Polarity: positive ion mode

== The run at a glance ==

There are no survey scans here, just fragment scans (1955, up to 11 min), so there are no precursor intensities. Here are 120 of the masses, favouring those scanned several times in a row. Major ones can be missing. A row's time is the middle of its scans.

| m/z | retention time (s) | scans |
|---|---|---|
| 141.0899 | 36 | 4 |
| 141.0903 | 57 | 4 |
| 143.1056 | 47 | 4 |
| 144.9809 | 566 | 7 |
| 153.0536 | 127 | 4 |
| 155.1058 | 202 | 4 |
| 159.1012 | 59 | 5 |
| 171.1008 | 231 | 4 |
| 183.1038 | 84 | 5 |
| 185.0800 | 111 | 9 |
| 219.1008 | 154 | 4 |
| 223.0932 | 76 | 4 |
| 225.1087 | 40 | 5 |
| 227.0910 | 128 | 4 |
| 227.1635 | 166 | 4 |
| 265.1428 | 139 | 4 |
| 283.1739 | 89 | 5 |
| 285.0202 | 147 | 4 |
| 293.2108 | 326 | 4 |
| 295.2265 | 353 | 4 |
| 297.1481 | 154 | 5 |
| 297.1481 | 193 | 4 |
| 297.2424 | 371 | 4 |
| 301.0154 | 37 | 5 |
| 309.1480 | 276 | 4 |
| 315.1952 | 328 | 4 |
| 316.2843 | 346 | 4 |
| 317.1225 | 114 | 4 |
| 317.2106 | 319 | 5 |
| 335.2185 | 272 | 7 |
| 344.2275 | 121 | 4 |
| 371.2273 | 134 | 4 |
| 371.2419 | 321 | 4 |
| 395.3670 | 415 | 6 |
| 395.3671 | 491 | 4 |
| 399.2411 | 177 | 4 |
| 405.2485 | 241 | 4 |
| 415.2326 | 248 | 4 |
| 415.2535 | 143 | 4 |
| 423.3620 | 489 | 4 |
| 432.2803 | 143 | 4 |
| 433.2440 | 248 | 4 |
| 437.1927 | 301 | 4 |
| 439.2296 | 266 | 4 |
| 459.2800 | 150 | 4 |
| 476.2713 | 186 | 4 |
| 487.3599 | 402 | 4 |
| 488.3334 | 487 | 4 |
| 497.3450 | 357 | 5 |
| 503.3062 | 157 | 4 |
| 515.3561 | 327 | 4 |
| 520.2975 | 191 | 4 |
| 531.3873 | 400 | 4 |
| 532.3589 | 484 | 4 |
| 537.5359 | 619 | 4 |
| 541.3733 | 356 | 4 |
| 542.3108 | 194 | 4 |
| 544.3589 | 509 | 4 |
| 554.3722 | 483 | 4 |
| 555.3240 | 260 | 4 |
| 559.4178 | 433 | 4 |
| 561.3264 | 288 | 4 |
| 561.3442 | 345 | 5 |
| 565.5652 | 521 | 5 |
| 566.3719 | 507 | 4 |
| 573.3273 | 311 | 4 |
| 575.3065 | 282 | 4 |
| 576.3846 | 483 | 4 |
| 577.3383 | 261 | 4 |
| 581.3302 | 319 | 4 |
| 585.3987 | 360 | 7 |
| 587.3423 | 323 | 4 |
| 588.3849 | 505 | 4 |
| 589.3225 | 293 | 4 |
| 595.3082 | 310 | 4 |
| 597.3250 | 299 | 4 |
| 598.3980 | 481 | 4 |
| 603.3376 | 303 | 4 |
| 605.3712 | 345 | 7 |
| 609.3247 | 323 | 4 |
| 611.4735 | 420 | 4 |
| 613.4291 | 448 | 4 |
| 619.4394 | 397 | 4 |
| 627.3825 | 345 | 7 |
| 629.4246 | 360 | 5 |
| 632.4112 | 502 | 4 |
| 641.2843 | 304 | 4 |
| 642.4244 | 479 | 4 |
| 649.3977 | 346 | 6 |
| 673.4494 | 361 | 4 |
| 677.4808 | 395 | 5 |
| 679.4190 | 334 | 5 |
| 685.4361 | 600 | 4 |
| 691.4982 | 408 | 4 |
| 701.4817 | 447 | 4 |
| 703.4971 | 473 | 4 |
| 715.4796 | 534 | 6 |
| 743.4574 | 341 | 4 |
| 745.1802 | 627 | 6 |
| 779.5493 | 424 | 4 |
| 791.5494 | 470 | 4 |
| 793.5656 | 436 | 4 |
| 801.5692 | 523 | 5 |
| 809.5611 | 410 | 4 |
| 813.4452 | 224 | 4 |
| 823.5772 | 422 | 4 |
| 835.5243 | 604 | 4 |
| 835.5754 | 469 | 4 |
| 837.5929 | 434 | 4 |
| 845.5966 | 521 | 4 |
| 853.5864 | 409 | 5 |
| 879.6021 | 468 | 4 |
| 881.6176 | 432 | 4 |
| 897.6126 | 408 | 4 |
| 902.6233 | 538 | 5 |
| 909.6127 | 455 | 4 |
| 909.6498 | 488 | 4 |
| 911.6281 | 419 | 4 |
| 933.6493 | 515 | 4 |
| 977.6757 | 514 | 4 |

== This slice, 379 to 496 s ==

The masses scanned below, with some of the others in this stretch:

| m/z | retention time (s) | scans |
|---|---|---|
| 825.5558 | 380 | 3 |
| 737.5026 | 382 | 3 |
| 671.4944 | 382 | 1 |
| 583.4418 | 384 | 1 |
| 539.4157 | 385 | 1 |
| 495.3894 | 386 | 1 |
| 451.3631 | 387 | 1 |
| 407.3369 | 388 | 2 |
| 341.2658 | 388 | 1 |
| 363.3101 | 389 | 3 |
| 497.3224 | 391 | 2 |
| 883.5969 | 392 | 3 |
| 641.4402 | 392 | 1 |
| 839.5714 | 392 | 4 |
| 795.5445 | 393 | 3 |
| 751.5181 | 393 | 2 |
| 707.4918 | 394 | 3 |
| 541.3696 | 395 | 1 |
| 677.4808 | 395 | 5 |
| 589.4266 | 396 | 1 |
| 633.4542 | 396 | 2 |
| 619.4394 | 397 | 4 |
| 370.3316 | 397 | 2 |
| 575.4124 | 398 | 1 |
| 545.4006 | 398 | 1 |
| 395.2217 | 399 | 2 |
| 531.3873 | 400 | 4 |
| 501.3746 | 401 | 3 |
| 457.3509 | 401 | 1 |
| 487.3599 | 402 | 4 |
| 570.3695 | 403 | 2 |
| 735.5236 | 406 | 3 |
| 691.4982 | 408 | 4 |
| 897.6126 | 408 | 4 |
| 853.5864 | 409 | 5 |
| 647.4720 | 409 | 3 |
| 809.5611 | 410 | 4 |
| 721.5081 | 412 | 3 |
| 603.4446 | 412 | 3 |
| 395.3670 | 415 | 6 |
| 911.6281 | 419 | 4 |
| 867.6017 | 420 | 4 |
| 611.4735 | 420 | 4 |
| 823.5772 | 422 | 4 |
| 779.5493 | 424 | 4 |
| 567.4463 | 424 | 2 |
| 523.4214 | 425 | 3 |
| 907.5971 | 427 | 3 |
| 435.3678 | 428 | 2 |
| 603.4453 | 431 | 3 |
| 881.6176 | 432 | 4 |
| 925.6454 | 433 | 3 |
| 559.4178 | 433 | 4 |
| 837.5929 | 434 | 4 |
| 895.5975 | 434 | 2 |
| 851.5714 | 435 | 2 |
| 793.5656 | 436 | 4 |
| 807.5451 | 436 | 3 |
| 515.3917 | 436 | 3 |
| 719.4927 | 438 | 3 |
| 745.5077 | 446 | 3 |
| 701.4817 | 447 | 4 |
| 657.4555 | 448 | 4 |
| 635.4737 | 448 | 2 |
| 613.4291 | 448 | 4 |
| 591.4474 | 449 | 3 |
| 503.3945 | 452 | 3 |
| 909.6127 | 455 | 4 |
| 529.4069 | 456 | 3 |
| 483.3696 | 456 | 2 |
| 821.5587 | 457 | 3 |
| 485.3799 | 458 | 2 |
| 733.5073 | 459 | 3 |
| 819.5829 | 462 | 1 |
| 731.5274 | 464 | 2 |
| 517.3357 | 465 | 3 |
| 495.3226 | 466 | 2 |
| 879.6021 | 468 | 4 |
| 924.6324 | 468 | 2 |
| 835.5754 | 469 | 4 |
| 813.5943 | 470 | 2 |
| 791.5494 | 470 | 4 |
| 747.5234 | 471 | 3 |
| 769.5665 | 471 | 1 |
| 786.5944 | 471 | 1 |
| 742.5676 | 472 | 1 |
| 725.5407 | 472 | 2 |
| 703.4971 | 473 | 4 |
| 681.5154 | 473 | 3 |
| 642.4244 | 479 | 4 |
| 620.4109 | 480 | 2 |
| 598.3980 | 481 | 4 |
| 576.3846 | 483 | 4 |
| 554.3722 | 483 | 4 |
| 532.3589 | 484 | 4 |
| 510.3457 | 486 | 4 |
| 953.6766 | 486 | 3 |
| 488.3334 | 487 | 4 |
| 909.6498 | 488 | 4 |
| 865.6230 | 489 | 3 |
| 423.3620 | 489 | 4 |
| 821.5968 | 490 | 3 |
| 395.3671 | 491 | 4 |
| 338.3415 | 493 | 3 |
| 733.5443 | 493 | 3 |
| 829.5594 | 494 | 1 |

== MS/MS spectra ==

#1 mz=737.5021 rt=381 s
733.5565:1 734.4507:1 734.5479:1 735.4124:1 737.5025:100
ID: Best ion formula, uncertain: C36H74NaO13+. A better scan would help confirm this.

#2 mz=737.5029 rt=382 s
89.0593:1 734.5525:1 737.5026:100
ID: Ion C36H74NaO13+, likely [M+Na]+ of C36H74O13; structure open. A better scan would help confirm this.
Candidates for C36H74O13 [M+Na]+, with the chance of each:
  CCCCCCCCCCCCOCCOCCOCCOCCOCCOCCOCCOCCOCCOCCOCCOCCO (0.39)
  other (0.61)
Annotated peaks:
  737.5026 = C36H74NaO13+ (precursor)
  89.0593 = C4H9O2+

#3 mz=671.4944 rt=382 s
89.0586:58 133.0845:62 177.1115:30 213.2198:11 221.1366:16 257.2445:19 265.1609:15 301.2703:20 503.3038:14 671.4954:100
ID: Best ion formula, uncertain: C34H71O12+. A better scan would help confirm this.

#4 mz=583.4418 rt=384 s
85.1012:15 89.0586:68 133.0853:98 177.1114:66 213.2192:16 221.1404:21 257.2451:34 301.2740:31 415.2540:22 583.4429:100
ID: Tentatively Polidocanol, CCCCCCCCCCCCOCCOCCOCCOCCOCCOCCOCCOCCOCCO or a related isomer (C30H62O10, [M+H]+).
Annotated peaks:
  583.4429 = C30H63O10+ (precursor)
  415.2540 = C18H39O10+ (loss of C12H24)
  301.2740 = C18H37O3+
  177.1114 = C8H17O4+
  133.0853 = C6H13O3+
  89.0586 = C4H9O2+
  85.1012 = C6H13+

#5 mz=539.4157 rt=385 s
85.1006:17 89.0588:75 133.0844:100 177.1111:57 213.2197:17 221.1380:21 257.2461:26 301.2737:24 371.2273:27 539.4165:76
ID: Composition C28H59O9+; not identified further. Class: Organooxygen compounds.
Annotated peaks:
  539.4165 = C28H59O9+ (precursor)
  371.2273 = C16H35O9+ (loss of C12H24)
  301.2737 = C18H37O3+
  257.2461 = C16H33O2+
  221.1380 = C10H21O5+
  177.1111 = C8H17O4+
  89.0588 = C4H9O2+
  85.1006 = C6H13+

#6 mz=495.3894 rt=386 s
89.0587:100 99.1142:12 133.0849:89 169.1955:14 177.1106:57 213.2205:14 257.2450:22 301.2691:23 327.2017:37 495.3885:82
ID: Best ion formula, uncertain: C26H55O8+. Another ion of the same compound would help confirm this.
Annotated peaks:
  495.3885 = C26H55O8+ (precursor)
  327.2017 = C14H31O8+ (loss of C12H24)
  213.2205 = C14H29O+
  169.1955 = C12H25+
  133.0849 = C6H13O3+
  89.0587 = C4H9O2+

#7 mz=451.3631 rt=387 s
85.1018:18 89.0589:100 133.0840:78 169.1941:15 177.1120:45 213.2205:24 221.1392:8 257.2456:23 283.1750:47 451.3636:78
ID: Tentatively Hexaethylene glycol monododecyl ether, CCCCCCCCCCCCOCCOCCOCCOCCOCCOCCO or a related isomer (C24H50O7, [M+H]+). Class: Organooxygen compounds.
Annotated peaks:
  451.3636 = C24H51O7+ (precursor)
  283.1750 = C12H27O7+ (loss of C12H24)
  213.2205 = C14H29O+
  169.1941 = C12H25+
  85.1018 = C6H13+

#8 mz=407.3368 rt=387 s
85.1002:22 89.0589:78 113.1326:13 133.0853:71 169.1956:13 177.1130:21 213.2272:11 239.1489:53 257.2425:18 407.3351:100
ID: Tentatively Laureth-5, CCCCCCCCCCCCOCCOCCOCCOCCOCCO or a related isomer (C22H46O6, [M+H]+).
Annotated peaks:
  407.3351 = C22H47O6+ (precursor)
  239.1489 = C10H23O6+ (loss of C12H24)
  169.1956 = C12H25+
  113.1326 = C8H17+
  85.1002 = C6H13+

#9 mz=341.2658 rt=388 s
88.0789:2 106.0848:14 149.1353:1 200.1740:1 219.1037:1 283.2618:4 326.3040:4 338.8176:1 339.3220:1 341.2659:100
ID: Composition C18H38NaO4+; not identified further. Another ion of the same compound would help confirm this.

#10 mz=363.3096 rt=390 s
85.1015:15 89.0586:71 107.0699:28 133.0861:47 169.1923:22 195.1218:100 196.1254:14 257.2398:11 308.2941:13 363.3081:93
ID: Tentatively 3,6,9,12-Tetraoxatetracosan-1-ol, CCCCCCCCCCCCOCCOCCOCCOCCO or a related isomer (C20H42O5, [M+H]+). A better scan would help confirm this.
Candidates for C20H42O5 [M+H]+, with the chance of each:
  3,6,9,12-Tetraoxatetracosan-1-ol, CCCCCCCCCCCCOCCOCCOCCOCCO (0.34)
  2-[2-[2-[2-(2-methylundecoxy)ethoxy]ethoxy]ethoxy]ethanol, CCCCCCCCCC(C)COCCOCCOCCOCCO (0.03)
  other (0.63)
Annotated peaks:
  363.3081 = C20H43O5+ (precursor)
  195.1218 = C8H19O5+ (loss of C12H24)
  107.0699 = C4H11O3+
  85.1015 = C6H13+

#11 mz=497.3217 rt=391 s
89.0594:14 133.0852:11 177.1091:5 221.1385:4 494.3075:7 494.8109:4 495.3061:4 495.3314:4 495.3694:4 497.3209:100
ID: By mass alone: 89.0594 C4H9O2+. Often a marker: 89.0594 (polyethylene glycol unit); isomers are possible. Formula: undetermined. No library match.

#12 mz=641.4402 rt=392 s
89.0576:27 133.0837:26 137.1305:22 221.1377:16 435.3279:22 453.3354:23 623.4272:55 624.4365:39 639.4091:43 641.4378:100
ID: Best ion formula, uncertain: C39H61O7+. A better scan would help confirm this.

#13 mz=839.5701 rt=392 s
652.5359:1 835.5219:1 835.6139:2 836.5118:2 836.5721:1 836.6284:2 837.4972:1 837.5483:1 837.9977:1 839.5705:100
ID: Best ion formula, uncertain: C41H84NaO15+. Another ion of the same compound would help confirm this.

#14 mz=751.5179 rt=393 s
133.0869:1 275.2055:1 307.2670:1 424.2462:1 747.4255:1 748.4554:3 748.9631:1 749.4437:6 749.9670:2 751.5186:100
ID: Best ion formula, uncertain: C37H76NaO13+. Another ion of the same compound would help confirm this.

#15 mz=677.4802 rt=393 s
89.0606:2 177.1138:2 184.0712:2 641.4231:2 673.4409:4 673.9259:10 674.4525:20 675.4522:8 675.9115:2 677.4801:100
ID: Best ion formula, uncertain: C34H70NaO11+. Another ion of the same compound would help confirm this.

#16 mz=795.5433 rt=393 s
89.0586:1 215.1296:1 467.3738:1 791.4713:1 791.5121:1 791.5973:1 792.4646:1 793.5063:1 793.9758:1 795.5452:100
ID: Best ion formula, uncertain: C39H80NaO14+. Another ion of the same compound would help confirm this.

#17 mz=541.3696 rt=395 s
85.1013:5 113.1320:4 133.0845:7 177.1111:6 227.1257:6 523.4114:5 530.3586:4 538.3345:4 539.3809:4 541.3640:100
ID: By mass alone: 113.1320 C8H17+, 85.1013 C6H13+. Formula: undetermined. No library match.

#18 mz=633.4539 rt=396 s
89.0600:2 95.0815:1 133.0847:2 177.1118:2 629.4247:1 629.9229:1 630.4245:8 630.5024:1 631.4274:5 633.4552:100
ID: By mass alone: 89.0600 C4H9O2+. Often a marker: 89.0600 (polyethylene glycol unit); isomers are possible. Formula: undetermined. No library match.

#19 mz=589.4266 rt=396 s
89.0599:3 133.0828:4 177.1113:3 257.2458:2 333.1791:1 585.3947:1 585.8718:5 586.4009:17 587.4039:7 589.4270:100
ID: Best ion formula, uncertain: C30H62NaO9+. A better scan would help confirm this.

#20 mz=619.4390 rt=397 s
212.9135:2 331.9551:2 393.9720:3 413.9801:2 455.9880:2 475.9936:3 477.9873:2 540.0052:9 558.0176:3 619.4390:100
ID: Composition C31H64NaO10+; not identified further. Another ion of the same compound would help confirm this.

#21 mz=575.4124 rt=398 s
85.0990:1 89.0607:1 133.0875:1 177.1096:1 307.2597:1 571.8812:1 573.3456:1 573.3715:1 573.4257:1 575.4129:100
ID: Best ion formula, uncertain: C29H60NaO9+. A better scan would help confirm this.

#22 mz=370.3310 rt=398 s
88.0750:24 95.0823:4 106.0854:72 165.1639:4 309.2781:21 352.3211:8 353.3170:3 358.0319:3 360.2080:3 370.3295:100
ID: Likely the lipid FA 18:1 amide of diethanolamine (C22H43NO3, [M+H]+).
Annotated peaks:
  370.3295 = C22H44NO3+ (precursor)
  352.3211 = C22H42NO2+ (loss of H2O)
  309.2781 = C20H37O2+ (loss of C2H7NO)
  165.1639 = C12H21+
  106.0854 = C4H12NO2+
  88.0750 = C4H10NO+

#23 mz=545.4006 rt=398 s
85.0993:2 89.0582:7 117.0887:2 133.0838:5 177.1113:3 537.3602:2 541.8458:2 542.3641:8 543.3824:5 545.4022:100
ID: Best ion formula, uncertain: C28H58NaO8+. A better scan would help confirm this.

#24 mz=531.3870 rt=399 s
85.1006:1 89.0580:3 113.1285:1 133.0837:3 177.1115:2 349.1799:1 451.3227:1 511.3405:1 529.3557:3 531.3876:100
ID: Best ion formula, uncertain: C27H56NaO8+. A better scan would help confirm this.

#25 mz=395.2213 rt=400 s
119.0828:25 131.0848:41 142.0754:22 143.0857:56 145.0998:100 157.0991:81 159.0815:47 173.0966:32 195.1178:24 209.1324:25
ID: Best ion formula, uncertain: C25H31O4+.

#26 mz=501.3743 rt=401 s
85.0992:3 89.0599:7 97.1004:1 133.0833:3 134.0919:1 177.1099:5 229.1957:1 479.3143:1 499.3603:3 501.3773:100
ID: Best ion formula, uncertain: C26H54NaO7+. A better scan would help confirm this.

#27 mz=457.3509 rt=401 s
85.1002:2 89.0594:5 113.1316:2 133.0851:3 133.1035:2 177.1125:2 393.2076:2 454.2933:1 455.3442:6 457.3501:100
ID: By mass alone: 113.1316 C8H17+, 89.0594 C4H9O2+. Often a marker: 89.0594 (polyethylene glycol unit); isomers are possible. Formula: undetermined. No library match.

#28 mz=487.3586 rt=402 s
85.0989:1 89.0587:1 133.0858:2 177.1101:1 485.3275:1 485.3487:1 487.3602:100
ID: Tentatively CCCCCCCCCCCCCOCCOCCOCCOCCOCCOCCO or a related isomer (C25H52O7, [M+Na]+). A better scan would help confirm this.

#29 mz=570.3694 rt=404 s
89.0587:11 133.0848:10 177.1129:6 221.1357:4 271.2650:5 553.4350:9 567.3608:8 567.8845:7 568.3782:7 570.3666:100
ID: Formula: undetermined. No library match.

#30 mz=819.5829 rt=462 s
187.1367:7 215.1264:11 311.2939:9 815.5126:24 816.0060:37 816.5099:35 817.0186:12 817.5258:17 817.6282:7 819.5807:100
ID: Formula: undetermined. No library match.

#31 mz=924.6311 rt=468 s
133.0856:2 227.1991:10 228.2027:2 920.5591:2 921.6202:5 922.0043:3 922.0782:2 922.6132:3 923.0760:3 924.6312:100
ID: By mass alone: 133.0856 C6H13O3+. Often a marker: 133.0856 (polyethylene glycol unit); isomers are possible. Formula: undetermined. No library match.

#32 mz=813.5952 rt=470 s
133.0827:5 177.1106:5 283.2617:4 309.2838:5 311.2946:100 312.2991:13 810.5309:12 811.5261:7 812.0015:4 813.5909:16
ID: Tentatively CCCCCCCCCCCCCCCCCC(=O)OCCOCCOCCOCCOCCOCCOCCOCCOCCOCCOCCOCCO or a related isomer (C42H84O14, [M+H]+). A better scan would help confirm this.
Annotated peaks:
  813.5909 = C42H85O14+ (precursor)
  311.2946 = C20H39O2+
  283.2617 = C18H35O2+

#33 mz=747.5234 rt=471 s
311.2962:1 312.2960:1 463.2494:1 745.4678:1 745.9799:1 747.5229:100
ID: Ion C38H76NaO12+, likely [M+Na]+ of C38H76O12; structure open.

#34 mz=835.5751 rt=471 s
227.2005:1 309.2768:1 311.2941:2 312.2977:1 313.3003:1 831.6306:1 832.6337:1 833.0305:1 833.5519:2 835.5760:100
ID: Appears at about the same time as scan 32, and together they fit one molecule, C42H84O14, as [M+H]+ there and [M+Na]+ here. The ion is then C42H84NaO14+.

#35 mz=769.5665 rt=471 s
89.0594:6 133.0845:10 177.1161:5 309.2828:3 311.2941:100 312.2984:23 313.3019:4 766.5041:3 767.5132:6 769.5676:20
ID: Ion C40H81O13+, likely [M+H]+ of C40H80O13; structure open. A better scan would help confirm this.
Candidates for C40H80O13 [M+H]+, with the chance of each:
  CCCCCCCCCCCCCCCCCC(=O)OCCOCCOCCOCCOCCOCCOCCOCCOCCOCCOCCO (0.35)
  other (0.65)
Annotated peaks:
  769.5676 = C40H81O13+ (precursor)
  311.2941 = C20H39O2+
  89.0594 = C4H9O2+

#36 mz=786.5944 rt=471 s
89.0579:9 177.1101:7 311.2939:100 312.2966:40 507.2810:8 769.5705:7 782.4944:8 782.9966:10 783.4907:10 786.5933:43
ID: Appears at about the same time as scan 35, and the two masses fit one molecule, C40H80O13, as [M+H]+ there and [M+NH4]+ here. That would make the ion C40H84NO13+.
Annotated peaks:
  786.5933 = C40H84NO13+ (precursor)
  311.2939 = C20H39O2+

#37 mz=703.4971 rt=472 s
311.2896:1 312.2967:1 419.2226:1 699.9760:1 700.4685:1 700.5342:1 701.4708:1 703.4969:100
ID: Best ion formula, uncertain: C36H72NaO11+. A better scan would help confirm this.

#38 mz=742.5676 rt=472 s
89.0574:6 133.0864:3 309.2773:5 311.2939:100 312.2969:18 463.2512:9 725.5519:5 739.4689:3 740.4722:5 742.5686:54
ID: Comes out with scan 33, and together they fit one molecule, C38H76O12, as [M+Na]+ there and [M+NH4]+ here. Tentatively CCCCCCCCCCCCCCCCCC(=O)OCCOCCOCCOCCOCCOCCOCCOCCOCCOCCO or a related isomer (C38H76O12, [M+NH4]+).
Annotated peaks:
  742.5686 = C38H80NO12+ (precursor)
  311.2939 = C20H39O2+
  309.2773 = C20H37O2+

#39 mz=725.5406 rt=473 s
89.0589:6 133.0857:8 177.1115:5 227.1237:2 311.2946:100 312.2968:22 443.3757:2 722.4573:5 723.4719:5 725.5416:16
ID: Appears at about the same time as scan 38, and the two masses fit one molecule, C38H76O12, as [M+NH4]+ there and [M+H]+ here. The ion is then C38H77O12+.
Annotated peaks:
  725.5416 = C38H77O12+ (precursor)
  311.2946 = C20H39O2+
  177.1115 = C8H17O4+
  133.0857 = C6H13O3+
  89.0589 = C4H9O2+

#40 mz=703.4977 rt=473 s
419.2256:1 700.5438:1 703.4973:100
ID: Ion C36H72NaO11+, likely [M+Na]+ of C36H72O11; structure open. A better scan would help confirm this.
Candidates for C36H72O11 [M+Na]+, with the chance of each:
  CCCCCCCCCCCCCCCCCC(=O)OCCOCCOCCOCCOCCOCCOCCOCCOCCO (0.43)
  other (0.57)
Annotated peaks:
  703.4973 = C36H72NaO11+ (precursor)
  419.2256 = C18H36NaO9+

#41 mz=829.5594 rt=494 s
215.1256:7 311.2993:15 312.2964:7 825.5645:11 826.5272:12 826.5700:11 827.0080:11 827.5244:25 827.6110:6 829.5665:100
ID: Formula: undetermined. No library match.

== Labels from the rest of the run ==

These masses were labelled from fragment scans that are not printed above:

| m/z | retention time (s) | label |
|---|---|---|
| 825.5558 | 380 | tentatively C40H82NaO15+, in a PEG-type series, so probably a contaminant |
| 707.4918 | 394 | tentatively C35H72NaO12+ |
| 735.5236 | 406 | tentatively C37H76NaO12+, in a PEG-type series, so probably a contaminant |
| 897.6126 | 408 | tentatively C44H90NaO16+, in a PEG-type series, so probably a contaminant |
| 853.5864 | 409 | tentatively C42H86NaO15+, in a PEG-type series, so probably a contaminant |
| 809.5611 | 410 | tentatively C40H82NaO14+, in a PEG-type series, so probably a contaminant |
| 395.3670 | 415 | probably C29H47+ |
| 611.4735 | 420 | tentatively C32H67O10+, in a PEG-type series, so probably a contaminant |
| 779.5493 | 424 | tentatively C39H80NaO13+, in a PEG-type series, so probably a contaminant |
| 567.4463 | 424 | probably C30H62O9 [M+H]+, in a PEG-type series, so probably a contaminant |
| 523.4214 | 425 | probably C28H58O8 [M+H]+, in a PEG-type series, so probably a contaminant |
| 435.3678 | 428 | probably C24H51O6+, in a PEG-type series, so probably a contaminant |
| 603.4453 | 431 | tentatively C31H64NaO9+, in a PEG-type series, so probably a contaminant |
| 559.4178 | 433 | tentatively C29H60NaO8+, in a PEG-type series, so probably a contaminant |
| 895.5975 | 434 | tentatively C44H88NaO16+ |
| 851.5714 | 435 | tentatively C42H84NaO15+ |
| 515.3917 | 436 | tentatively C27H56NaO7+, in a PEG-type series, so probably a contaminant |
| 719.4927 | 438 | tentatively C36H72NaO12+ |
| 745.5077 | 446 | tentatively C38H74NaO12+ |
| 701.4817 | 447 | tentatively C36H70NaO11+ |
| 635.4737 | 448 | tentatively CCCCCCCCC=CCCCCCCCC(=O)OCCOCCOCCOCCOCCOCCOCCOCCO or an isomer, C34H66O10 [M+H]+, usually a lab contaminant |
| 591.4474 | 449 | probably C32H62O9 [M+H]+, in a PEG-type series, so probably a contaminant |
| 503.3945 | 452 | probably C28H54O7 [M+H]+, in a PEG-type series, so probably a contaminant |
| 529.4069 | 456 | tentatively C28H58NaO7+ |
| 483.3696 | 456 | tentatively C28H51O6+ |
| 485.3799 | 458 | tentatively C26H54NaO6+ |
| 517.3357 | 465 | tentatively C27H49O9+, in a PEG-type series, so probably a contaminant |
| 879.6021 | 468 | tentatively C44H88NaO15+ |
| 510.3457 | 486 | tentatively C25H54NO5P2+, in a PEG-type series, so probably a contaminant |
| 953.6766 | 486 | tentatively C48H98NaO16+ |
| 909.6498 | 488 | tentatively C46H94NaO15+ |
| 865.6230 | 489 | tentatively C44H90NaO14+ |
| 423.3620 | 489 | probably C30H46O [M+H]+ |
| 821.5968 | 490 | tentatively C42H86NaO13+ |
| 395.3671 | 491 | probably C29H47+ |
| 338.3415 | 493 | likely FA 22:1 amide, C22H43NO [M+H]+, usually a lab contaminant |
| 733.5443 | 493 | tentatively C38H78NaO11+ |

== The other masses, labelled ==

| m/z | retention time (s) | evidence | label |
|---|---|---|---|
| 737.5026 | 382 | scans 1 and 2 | probably C36H74O13 [M+Na]+, in a PEG-type series, so probably a contaminant |
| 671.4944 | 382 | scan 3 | tentatively C34H71O12+, in a PEG-type series, so probably a contaminant |
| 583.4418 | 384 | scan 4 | tentatively Polidocanol or an isomer, C30H62O10 [M+H]+, usually a lab contaminant |
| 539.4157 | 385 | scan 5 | C28H59O9+, in a PEG-type series, so probably a contaminant |
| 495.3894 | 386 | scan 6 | tentatively C26H55O8+, in a PEG-type series, so probably a contaminant |
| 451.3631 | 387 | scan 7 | tentatively Hexaethylene glycol monododecyl ether or an isomer, C24H50O7 [M+H]+, usually a lab contaminant |
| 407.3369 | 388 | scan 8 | tentatively Laureth-5 or an isomer, C22H46O6 [M+H]+, usually a lab contaminant |
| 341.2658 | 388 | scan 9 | probably C18H38NaO4+ |
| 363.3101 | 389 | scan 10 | tentatively 3,6,9,12-Tetraoxatetracosan-1-ol or an isomer, C20H42O5 [M+H]+, usually a lab contaminant |
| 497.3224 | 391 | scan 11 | unknown |
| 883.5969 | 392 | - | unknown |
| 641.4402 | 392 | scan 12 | tentatively C39H61O7+ |
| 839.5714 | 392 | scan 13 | tentatively C41H84NaO15+ |
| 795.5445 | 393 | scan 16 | tentatively C39H80NaO14+ |
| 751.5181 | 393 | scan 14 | tentatively C37H76NaO13+ |
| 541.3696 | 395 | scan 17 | unknown |
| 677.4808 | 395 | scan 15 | tentatively C34H70NaO11+, in a PEG-type series, so probably a contaminant |
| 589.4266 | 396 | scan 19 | tentatively C30H62NaO9+, in a PEG-type series, so probably a contaminant |
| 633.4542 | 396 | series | likely an ethoxylated polymer, in a series 44.026 Da apart in neutral mass |
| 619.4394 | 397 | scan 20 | probably C31H64NaO10+ |
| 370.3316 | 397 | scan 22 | likely FA 18:1 amide of diethanolamine, C22H43NO3 [M+H]+, usually a lab contaminant |
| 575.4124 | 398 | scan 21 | tentatively C29H60NaO9+ |
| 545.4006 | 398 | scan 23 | tentatively C28H58NaO8+, in a PEG-type series, so probably a contaminant |
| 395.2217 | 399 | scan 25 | tentatively C25H31O4+ |
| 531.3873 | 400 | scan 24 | tentatively C27H56NaO8+ |
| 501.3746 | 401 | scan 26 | tentatively C26H54NaO7+, in a PEG-type series, so probably a contaminant |
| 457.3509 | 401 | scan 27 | unknown |
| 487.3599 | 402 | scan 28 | tentatively CCCCCCCCCCCCCOCCOCCOCCOCCOCCOCCO or an isomer, C25H52O7 [M+Na]+, usually a lab contaminant |
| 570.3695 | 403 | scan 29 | unknown |
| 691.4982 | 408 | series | likely an ethoxylated polymer, in a series 44.026 Da apart in neutral mass |
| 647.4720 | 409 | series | likely an ethoxylated polymer, in a series 44.026 Da apart in neutral mass |
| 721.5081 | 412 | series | likely an ethoxylated polymer, in a series 44.026 Da apart in neutral mass |
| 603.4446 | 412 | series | likely an ethoxylated polymer, in a series 44.026 Da apart in neutral mass |
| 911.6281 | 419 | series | likely an ethoxylated polymer, in a series 44.026 Da apart in neutral mass |
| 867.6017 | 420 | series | likely an ethoxylated polymer, in a series 44.026 Da apart in neutral mass |
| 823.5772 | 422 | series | likely an ethoxylated polymer, in a series 44.026 Da apart in neutral mass |
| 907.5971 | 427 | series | likely an ethoxylated polymer, in a series 44.026 Da apart in neutral mass |
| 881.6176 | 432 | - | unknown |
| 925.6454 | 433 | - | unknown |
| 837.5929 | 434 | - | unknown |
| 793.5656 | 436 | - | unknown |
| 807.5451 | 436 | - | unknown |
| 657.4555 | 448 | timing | probably [M+Na]+ of the molecule that gives 635.4737 (C34H66O10), usually a lab contaminant |
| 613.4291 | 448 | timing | probably [M+Na]+ of the molecule that gives 591.4474 (C32H62O9), in a PEG-type series, so probably a contaminant |
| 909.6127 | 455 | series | likely an ethoxylated polymer, in a series 44.026 Da apart in neutral mass |
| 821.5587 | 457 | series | likely an ethoxylated polymer, in a series 44.026 Da apart in neutral mass |
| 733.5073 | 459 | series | likely an ethoxylated polymer, in a series 44.026 Da apart in neutral mass |
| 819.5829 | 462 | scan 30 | unknown |
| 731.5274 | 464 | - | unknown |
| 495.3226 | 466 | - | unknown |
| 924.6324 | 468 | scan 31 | unknown |
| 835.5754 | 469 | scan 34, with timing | probably [M+Na]+ of the molecule that gives 813.5943 (C42H84O14), usually a lab contaminant |
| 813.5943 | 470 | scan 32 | tentatively CCCCCCCCCCCCCCCCCC(=O)OCCOCCOCCOCCOCCOCCOCCOCCOCCOCCOCCOCCO or an isomer, C42H84O14 [M+H]+, usually a lab contaminant |
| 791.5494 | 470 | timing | probably [M+Na]+ of the molecule that gives 769.5665 (C40H80O13) |
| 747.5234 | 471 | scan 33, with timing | probably [M+Na]+ of the molecule that gives 742.5676 (C38H76O12), usually a lab contaminant |
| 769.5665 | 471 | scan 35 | probably C40H80O13 [M+H]+ |
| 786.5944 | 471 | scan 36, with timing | probably [M+NH4]+ of the molecule that gives 769.5665 (C40H80O13) |
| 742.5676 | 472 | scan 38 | tentatively CCCCCCCCCCCCCCCCCC(=O)OCCOCCOCCOCCOCCOCCOCCOCCOCCOCCO or an isomer, C38H76O12 [M+NH4]+, usually a lab contaminant |
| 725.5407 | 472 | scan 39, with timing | probably [M+H]+ of the molecule that gives 742.5676 (C38H76O12), usually a lab contaminant |
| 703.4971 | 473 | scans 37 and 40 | probably C36H72O11 [M+Na]+ |
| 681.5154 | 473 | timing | probably [M+H]+ of the molecule that gives 703.4971 (C36H72O11) |
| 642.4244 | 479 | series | likely an ethoxylated polymer, in a series 44.026 Da apart in neutral mass |
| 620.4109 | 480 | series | likely an ethoxylated polymer, in a series 44.026 Da apart in neutral mass |
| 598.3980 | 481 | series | likely an ethoxylated polymer, in a series 44.026 Da apart in neutral mass |
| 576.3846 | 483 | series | likely an ethoxylated polymer, in a series 44.026 Da apart in neutral mass |
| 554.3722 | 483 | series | likely an ethoxylated polymer, in a series 44.026 Da apart in neutral mass |
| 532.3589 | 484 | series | likely an ethoxylated polymer, in a series 44.026 Da apart in neutral mass |
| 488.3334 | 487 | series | likely an ethoxylated polymer, in a series 44.026 Da apart in neutral mass |
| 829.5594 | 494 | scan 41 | unknown |

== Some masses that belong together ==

- At 448 s, 2 masses probably come from one molecule, tentatively CCCCCCCCC=CCCCCCCCC(=O)OCCOCCOCCOCCOCCOCCOCCOCCO or an isomer (C34H66O10), usually a lab contaminant: 635.4737 [M+H]+ and 657.4555 [M+Na]+.
- At 449 s, 2 masses probably come from one molecule, C32H62O9, in a PEG-type series, so probably a contaminant: 591.4474 [M+H]+ and 613.4291 [M+Na]+.
- At 470 s, 2 masses probably come from one molecule, tentatively CCCCCCCCCCCCCCCCCC(=O)OCCOCCOCCOCCOCCOCCOCCOCCOCCOCCOCCOCCO or an isomer (C42H84O14), usually a lab contaminant: 813.5943 [M+H]+ and 835.5754 [M+Na]+.
- At 471 s, 3 masses probably come from one molecule, C40H80O13: 769.5665 [M+H]+, 791.5494 [M+Na]+ and 786.5944 [M+NH4]+.
- At 472 s, 3 masses probably come from one molecule, tentatively CCCCCCCCCCCCCCCCCC(=O)OCCOCCOCCOCCOCCOCCOCCOCCOCCOCCO or an isomer (C38H76O12), usually a lab contaminant: 742.5676 [M+NH4]+, 725.5407 [M+H]+ and 747.5234 [M+Na]+.
- At 473 s, 2 masses probably come from one molecule, C36H72O11: 703.4971 [M+Na]+ and 681.5154 [M+H]+.